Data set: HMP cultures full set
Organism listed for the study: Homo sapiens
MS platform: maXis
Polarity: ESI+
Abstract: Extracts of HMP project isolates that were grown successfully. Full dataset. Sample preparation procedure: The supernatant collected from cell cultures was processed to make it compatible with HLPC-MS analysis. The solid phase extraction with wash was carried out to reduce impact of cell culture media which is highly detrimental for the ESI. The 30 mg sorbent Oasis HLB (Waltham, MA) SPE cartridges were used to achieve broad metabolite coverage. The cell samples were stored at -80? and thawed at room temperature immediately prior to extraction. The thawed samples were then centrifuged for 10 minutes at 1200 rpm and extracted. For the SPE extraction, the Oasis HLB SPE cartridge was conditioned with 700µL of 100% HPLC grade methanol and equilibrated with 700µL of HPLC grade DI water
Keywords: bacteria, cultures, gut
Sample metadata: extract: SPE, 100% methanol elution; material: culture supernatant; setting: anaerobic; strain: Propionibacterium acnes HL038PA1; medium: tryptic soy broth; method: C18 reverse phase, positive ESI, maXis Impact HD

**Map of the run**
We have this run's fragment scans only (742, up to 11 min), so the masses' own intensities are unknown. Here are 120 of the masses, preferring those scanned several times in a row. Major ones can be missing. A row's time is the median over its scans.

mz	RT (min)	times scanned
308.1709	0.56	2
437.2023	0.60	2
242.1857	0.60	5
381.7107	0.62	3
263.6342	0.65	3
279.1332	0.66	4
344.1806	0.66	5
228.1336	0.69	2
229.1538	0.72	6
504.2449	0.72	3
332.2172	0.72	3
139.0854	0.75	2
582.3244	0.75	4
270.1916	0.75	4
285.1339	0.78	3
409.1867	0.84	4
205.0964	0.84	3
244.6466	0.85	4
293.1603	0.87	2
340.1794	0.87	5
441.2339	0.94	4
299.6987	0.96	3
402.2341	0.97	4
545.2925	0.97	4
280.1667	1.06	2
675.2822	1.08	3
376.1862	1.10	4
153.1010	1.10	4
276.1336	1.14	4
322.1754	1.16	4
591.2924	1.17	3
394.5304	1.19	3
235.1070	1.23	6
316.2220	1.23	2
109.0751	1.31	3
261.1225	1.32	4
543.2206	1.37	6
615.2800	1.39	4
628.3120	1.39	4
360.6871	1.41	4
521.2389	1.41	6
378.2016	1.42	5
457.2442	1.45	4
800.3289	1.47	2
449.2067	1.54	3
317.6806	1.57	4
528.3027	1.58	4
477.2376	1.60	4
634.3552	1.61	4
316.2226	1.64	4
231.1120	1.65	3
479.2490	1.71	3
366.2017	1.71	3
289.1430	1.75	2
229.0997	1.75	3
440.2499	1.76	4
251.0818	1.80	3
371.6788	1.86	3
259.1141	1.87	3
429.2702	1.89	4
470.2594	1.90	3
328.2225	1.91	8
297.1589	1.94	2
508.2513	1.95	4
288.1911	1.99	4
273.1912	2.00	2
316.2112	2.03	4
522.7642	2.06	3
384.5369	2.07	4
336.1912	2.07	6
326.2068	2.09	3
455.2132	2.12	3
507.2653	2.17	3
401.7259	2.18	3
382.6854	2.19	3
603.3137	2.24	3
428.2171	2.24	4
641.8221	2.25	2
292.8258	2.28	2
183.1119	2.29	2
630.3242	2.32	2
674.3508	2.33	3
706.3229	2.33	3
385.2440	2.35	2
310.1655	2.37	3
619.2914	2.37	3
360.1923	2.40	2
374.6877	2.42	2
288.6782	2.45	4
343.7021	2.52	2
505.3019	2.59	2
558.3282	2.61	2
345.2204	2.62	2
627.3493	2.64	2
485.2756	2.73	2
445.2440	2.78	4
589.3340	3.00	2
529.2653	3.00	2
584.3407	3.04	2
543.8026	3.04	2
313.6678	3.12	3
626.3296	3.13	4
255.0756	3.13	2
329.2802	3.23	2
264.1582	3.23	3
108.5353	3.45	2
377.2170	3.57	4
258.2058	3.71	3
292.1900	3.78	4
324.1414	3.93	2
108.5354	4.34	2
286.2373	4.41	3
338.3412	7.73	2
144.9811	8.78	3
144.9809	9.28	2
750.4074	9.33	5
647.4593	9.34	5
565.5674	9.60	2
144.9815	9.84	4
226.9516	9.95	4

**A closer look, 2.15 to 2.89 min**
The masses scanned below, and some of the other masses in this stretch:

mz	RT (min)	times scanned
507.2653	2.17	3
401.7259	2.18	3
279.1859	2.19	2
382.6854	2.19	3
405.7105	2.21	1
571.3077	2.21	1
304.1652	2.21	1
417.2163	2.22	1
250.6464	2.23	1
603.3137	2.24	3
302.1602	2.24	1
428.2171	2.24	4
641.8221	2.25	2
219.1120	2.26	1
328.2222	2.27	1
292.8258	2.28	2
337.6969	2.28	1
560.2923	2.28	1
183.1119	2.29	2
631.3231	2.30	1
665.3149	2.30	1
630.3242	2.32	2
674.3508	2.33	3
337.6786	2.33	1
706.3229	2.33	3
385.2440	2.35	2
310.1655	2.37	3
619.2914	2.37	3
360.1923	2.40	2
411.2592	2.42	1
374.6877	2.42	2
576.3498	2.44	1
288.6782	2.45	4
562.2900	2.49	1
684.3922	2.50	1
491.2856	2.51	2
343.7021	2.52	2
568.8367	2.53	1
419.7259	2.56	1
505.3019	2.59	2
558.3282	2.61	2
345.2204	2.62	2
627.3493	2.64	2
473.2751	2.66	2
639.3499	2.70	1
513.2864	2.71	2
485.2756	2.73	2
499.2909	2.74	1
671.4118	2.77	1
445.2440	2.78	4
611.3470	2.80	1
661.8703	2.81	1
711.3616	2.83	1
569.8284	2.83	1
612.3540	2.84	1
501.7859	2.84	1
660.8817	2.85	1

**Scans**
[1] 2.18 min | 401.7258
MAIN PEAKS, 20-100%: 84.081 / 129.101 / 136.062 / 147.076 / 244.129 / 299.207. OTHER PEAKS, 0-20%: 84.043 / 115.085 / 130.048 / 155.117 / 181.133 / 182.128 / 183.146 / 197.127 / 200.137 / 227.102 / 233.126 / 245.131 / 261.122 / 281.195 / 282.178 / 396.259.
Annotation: Fragments with one fitting formula: 115.085 C5H11N2O+, 84.081 C5H10N+. No confident formula. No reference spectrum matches.

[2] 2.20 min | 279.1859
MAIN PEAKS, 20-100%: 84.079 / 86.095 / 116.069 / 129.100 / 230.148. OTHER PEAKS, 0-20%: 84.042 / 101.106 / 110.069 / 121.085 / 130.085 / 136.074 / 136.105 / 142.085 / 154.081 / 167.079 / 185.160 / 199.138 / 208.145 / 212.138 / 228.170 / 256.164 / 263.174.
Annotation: Tentative composition C19H23N2+. This scan alone may not settle the call. Some main peaks are unassigned, so the spectrum may be mixed.

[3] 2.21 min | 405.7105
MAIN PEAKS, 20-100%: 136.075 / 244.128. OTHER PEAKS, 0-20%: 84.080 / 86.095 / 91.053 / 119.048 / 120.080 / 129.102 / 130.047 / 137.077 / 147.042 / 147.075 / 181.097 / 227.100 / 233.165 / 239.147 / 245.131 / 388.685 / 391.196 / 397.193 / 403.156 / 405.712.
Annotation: Fragments with one fitting formula: 120.080 C8H10N+, 86.095 C5H12N+. No confident formula. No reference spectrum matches.

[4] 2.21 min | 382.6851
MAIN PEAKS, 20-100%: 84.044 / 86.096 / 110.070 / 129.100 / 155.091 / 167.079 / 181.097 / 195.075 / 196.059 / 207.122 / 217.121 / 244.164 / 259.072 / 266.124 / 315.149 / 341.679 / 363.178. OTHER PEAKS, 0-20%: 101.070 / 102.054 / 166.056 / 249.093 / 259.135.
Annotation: Fragments with one fitting formula: 102.054 C4H8NO2+, 101.070 C4H9N2O+, 86.096 C5H12N+, 84.044 C4H6NO+. No confident formula. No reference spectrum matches.

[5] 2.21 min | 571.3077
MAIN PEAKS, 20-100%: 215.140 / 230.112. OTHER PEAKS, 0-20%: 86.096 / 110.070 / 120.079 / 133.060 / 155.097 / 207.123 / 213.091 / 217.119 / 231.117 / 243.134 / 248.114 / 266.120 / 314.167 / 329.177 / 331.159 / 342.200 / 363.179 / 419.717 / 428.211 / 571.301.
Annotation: Tentatively CCC(C)C(NC(=O)C(N)CCC(=O)O)C(=O)NC(C(=O)N1CCCC1C(=O)NC(CC(N)=O)C(=O)O)C(C)C or a related isomer (C25H42N6O9, [M+H]+). (p = 0.51).
Peaks:
571.301 precursor
428.211 C18H30N5O7+
342.200 C16H28N3O5+
331.159 C13H23N4O6+
248.114 C11H14N5O2+
230.112 C9H16N3O4+
215.140 C10H19N2O3+
213.091 C14H13O2+
133.060 C4H9N2O3+
120.079 C8H10N+
110.070 C5H8N3+
86.096 C5H12N+
Ranked candidates for C25H42N6O9 [M+H]+:
CCC(C)C(NC(=O)C(N)CCC(=O)O)C(=O)NC(C(=O)N1CCCC1C(=O)NC(CC(N)=O)C(=O)O)C(C)C 0.13
something else 0.87

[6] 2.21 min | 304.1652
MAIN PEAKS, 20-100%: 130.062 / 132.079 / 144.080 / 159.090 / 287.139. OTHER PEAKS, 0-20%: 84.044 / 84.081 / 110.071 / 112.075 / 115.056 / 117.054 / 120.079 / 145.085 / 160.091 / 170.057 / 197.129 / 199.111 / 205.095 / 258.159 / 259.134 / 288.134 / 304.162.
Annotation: Tentatively tryptophylvaline, CC(C)C(NC(=O)C(N)Cc1c[nH]c2ccccc12)C(=O)O or a related isomer (C16H21N3O3, [M+H]+). (p = 0.52). Class: Carboxylic acids and derivatives.
Peaks:
304.162 precursor
288.134 C15H18N3O3+
287.139 C16H19N2O3+
258.159 C15H20N3O+
205.095 C11H13N2O2+
199.111 C14H15O+
197.129 C10H17N2O2+
159.090 C10H11N2+
144.080 C10H10N+
132.079 C9H10N+
117.054 C5H9O3+
112.075 C6H10NO+
110.071 C5H8N3+
84.081 C5H10N+
84.044 C4H6NO+

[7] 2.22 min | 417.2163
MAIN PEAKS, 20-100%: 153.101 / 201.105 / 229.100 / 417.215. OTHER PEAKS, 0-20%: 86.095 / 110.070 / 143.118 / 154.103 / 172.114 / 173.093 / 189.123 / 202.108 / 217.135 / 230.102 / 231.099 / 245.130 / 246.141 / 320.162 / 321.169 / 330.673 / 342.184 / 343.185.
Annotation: C18H33N4O5S+; most likely C18H32N4O5S as [M+H]+. No structure assigned. (p = 0.85). Class: Polypeptides.
Peaks:
417.215 precursor
342.184 C16H28N3O3S+
245.130 C11H21N2O2S+
201.105 C9H17N2OS+
189.123 C8H17N2O3+
172.114 C9H18NS+
153.101 C8H13N2O+
Ranked candidates for C18H32N4O5S [M+H]+:
CSCCC(NC(=O)C1CCCN1)C(=O)NC(CC(C)C)C(=O)NCC(=O)O (in silico) 0.12
something else 0.88

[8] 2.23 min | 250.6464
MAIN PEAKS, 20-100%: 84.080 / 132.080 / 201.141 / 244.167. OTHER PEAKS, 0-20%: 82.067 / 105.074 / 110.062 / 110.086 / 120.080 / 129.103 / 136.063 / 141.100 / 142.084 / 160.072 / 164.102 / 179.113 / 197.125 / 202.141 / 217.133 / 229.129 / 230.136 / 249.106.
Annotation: No confident formula. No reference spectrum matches.

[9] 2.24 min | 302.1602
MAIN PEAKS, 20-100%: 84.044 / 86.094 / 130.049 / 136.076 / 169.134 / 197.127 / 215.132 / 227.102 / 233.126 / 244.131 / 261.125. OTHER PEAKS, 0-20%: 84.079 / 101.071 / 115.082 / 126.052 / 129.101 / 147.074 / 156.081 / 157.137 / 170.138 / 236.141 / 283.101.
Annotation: Fragments with one fitting formula: 169.134 C9H17N2O+, 156.081 C11H10N+, 130.049 C5H8NO3+, 101.071 C4H9N2O+, 84.044 C4H6NO+. No confident formula. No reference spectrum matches.

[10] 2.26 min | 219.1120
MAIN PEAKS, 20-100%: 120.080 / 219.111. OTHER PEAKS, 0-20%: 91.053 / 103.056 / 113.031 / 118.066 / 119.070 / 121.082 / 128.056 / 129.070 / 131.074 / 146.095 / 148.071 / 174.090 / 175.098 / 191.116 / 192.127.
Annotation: C12H15N2O2+; most likely C12H14N2O2 as [M+H]+. No structure assigned. (p = 0.92). Class: Carboxylic acids and derivatives. This scan alone may not settle the call.
Peaks:
219.111 precursor
174.090 C11H12NO+
120.080 C8H10N+
91.053 C7H7+
Ranked candidates for C12H14N2O2 [M+H]+:
Cyclo(L-Phe-Ala), CC1NC(=O)C(Cc2ccccc2)NC1=O 0.47
something else 0.53

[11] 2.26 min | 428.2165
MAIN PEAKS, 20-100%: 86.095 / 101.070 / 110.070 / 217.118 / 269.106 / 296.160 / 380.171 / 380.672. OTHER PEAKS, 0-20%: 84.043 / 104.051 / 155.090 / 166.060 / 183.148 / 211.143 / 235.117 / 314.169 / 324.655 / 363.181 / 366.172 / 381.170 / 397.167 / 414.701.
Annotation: Fragments with one fitting formula: 101.070 C4H9N2O+, 86.095 C5H12N+. No confident formula. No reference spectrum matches.

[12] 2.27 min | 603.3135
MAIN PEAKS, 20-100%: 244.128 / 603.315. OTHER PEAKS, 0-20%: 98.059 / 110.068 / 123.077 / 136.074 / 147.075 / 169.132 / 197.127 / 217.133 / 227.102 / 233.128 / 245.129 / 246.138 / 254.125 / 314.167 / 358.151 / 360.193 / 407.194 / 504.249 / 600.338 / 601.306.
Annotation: Likely CC(C)C(N)C(=O)N1CCCC1C(=O)NC(Cc1ccc(O)cc1)C(=O)N1CCCC1C(=O)NC(CCC(N)=O)C(=O)O or a close isomer (C29H42N6O8, [M+H]+). (p = 0.76). Class: Polypeptides.
Peaks:
603.315 precursor
314.167 C9H24N5O7+
244.128 C10H18N3O4+
233.128 C13H17N2O2+
217.133 C13H17N2O+
197.127 C10H17N2O2+
169.132 C9H17N2O+
147.075 C5H11N2O3+
136.074 C6H8N4+•
123.077 C3H11N2O3+
98.059 C5H8NO+

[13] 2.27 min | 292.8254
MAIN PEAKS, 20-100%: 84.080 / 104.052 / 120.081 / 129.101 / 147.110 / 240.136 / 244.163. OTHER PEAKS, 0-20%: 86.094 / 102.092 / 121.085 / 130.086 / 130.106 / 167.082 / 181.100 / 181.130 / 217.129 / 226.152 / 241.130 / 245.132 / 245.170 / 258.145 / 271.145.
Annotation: Fragments with one fitting formula: 84.080 C5H10N+. No confident formula. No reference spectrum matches.

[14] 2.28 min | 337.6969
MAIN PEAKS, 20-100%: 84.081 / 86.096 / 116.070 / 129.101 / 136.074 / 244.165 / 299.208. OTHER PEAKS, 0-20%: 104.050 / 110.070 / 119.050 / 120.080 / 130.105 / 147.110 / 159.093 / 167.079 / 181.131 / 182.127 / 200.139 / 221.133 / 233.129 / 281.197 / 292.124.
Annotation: Fragments with one fitting formula: 116.070 C5H10NO2+, 104.050 C7H6N+, 86.096 C5H12N+, 84.081 C5H10N+. No confident formula. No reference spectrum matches.

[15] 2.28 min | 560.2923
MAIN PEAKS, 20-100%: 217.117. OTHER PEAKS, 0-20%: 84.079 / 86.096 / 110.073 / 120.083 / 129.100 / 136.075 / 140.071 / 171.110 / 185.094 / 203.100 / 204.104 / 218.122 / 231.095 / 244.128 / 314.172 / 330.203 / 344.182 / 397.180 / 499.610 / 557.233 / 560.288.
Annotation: Tentative composition C24H42N5O10+. (p = 0.57).
Peaks:
560.288 precursor
397.180 C15H29N2O10+
344.182 C15H26N3O6+
244.128 C10H18N3O4+
217.117 C9H17N2O4+
140.071 C7H10NO2+
136.075 C8H10NO+
86.096 C5H12N+
84.079 C5H10N+
Ranked candidates for C24H41N5O10 [M+H]+:
CCC(C)C(NC(=O)C(CCC(=O)O)NC(=O)C(N)C(C)O)C(=O)N1CCCC1C(=O)NC(C(=O)O)C(C)O (in silico) 0.11
something else 0.89

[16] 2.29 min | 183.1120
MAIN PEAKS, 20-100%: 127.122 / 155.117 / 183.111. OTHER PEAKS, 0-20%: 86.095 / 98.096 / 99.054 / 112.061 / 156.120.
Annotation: C9H15N2O2+; most likely C9H14N2O2 as [M+H]+. No structure assigned. (p = 0.77).
Peaks:
183.111 precursor
155.117 C8H15N2O+
127.122 C7H15N2+
99.054 C4H7N2O+
86.095 C5H12N+
Ranked candidates for C9H14N2O2 [M+H]+:
Cyclo(dehydroala-Leu), C=C1NC(=O)C(CC(C)C)NC1=O 0.25
Brevibactin B, CC=C1NC(=O)C(C(C)C)NC1=O 0.04
something else 0.71

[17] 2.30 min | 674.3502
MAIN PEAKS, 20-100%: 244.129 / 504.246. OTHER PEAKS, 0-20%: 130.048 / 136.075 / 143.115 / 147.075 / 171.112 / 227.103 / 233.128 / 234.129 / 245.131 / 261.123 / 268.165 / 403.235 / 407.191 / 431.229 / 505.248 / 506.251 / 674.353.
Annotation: Tentatively CC(N)C(=O)NC(C(=O)N1CCCC1C(=O)NC(Cc1ccc(O)cc1)C(=O)N1CCCC1C(=O)NC(CCC(N)=O)C(=O)O)C(C)C or a related isomer (C32H47N7O9, [M+H]+). (p = 0.51).
Peaks:
674.353 precursor
268.165 C13H22N3O3+
261.123 C14H17N2O3+
233.128 C13H17N2O2+
147.075 C5H11N2O3+
136.075 C8H10NO+

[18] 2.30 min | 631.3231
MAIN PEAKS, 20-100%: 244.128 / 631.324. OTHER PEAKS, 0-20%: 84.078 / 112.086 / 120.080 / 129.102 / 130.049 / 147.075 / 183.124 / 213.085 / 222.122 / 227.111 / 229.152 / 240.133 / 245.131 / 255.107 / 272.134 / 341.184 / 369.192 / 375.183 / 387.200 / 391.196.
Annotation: Fragments with one fitting formula: 147.075 C5H11N2O3+, 130.049 C5H8NO3+. No confident formula. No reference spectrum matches.

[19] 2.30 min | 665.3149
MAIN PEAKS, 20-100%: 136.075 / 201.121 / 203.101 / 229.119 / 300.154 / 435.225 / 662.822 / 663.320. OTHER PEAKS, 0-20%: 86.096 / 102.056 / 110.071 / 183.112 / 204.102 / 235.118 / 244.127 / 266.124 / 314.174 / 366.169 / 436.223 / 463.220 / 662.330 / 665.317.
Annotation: C30H45N6O11+; most likely C30H44N6O11 as [M+H]+. No structure assigned. (p = 0.90). Class: Polypeptides.
Peaks:
665.317 precursor
366.169 C22H24NO4+
314.174 C19H24NO3+
300.154 C13H22N3O5+
203.101 C8H15N2O4+
183.112 C9H15N2O2+
136.075 C8H10NO+
110.071 C5H8N3+
102.056 C4H8NO2+
86.096 C5H12N+

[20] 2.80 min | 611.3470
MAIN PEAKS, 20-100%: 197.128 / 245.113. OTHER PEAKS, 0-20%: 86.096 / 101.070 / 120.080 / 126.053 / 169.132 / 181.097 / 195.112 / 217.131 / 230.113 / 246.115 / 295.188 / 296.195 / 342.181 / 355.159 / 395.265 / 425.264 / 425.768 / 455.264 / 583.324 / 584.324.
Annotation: Fragments with one fitting formula: 120.080 C8H10N+, 86.096 C5H12N+. No confident formula. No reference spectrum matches.

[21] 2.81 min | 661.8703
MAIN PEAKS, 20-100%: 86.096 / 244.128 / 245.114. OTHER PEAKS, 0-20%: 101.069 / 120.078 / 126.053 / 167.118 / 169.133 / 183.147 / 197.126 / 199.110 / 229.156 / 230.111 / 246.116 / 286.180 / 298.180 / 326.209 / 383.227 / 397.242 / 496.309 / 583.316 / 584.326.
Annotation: Fragments with one fitting formula: 167.118 C9H15N2O+, 86.096 C5H12N+. No confident formula. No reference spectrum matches.

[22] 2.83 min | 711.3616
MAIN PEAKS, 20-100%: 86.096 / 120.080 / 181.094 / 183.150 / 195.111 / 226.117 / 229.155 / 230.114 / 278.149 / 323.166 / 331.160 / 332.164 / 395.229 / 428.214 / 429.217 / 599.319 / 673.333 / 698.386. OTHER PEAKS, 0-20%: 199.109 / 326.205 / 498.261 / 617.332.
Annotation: Fragments with one fitting formula: 120.080 C8H10N+, 86.096 C5H12N+. No confident formula. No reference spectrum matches.

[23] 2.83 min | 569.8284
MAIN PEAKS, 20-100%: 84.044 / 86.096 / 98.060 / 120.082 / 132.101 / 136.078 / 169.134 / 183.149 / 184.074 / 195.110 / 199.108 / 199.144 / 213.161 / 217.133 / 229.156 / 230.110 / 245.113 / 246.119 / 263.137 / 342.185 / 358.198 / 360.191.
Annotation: Fragments with one fitting formula: 169.134 C9H17N2O+, 86.096 C5H12N+. No confident formula. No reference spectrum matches.

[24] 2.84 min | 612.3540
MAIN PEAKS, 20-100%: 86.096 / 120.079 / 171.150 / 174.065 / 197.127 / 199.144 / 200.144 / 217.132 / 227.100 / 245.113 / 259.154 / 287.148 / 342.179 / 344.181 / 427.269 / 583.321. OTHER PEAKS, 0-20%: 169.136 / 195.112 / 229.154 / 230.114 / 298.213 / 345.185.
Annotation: Fragments with one fitting formula: 86.096 C5H12N+. No confident formula. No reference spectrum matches.

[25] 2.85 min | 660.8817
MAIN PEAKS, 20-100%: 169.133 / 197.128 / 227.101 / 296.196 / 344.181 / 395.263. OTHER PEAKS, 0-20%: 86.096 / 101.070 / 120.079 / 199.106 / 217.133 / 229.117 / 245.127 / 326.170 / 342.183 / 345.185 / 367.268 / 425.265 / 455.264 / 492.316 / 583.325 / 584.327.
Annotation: Fragments with one fitting formula: 101.070 C4H9N2O+, 86.096 C5H12N+. No confident formula. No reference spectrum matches.

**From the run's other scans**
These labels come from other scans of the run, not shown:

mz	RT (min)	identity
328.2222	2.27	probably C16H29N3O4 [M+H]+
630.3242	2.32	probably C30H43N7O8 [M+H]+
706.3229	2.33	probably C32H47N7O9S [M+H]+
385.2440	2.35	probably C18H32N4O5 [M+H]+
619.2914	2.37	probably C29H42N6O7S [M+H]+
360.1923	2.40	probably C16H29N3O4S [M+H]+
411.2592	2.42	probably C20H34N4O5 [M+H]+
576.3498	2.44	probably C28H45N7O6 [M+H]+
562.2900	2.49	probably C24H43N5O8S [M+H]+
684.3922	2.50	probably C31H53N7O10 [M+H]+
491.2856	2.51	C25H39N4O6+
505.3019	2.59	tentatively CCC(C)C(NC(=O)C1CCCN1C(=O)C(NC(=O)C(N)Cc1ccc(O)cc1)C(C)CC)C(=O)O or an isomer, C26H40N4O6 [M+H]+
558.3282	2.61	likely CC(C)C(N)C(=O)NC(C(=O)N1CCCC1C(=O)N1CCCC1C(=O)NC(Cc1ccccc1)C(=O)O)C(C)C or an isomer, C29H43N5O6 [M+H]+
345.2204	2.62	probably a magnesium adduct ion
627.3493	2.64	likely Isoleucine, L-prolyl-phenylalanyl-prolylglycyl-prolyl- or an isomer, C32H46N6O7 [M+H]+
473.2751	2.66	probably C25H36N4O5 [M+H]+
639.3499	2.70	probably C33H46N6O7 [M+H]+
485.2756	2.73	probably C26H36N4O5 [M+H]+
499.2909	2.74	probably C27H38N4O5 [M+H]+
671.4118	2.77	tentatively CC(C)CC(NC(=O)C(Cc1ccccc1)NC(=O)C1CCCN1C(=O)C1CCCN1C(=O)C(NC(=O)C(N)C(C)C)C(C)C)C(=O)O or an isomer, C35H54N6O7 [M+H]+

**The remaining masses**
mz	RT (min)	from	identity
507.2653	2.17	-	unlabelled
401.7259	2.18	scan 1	unlabelled
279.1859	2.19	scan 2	tentatively C19H23N2+ (the spectrum may be mixed)
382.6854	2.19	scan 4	unlabelled
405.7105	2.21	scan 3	unlabelled
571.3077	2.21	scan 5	tentatively CCC(C)C(NC(=O)C(N)CCC(=O)O)C(=O)NC(C(=O)N1CCCC1C(=O)NC(CC(N)=O)C(=O)O)C(C)C or an isomer, C25H42N6O9 [M+H]+
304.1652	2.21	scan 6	tentatively tryptophylvaline or an isomer, C16H21N3O3 [M+H]+
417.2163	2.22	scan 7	probably C18H32N4O5S [M+H]+
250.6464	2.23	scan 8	unlabelled
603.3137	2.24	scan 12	likely CC(C)C(N)C(=O)N1CCCC1C(=O)NC(Cc1ccc(O)cc1)C(=O)N1CCCC1C(=O)NC(CCC(N)=O)C(=O)O or an isomer, C29H42N6O8 [M+H]+
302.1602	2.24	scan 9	unlabelled
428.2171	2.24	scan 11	unlabelled
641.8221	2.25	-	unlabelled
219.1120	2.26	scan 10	probably C12H14N2O2 [M+H]+
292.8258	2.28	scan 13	unlabelled
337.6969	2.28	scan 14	unlabelled
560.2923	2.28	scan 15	tentatively C24H42N5O10+
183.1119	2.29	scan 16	probably C9H14N2O2 [M+H]+
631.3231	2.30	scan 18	unlabelled
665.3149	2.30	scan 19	probably C30H44N6O11 [M+H]+
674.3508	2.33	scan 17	tentatively CC(N)C(=O)NC(C(=O)N1CCCC1C(=O)NC(Cc1ccc(O)cc1)C(=O)N1CCCC1C(=O)NC(CCC(N)=O)C(=O)O)C(C)C or an isomer, C32H47N7O9 [M+H]+
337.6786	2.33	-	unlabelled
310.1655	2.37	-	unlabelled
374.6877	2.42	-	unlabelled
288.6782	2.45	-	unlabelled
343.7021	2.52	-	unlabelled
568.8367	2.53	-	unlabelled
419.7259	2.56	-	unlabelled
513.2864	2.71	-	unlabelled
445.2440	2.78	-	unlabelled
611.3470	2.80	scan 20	unlabelled
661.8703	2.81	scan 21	unlabelled
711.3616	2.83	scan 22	unlabelled
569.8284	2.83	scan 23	unlabelled
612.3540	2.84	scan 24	unlabelled
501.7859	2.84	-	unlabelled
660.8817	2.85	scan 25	unlabelled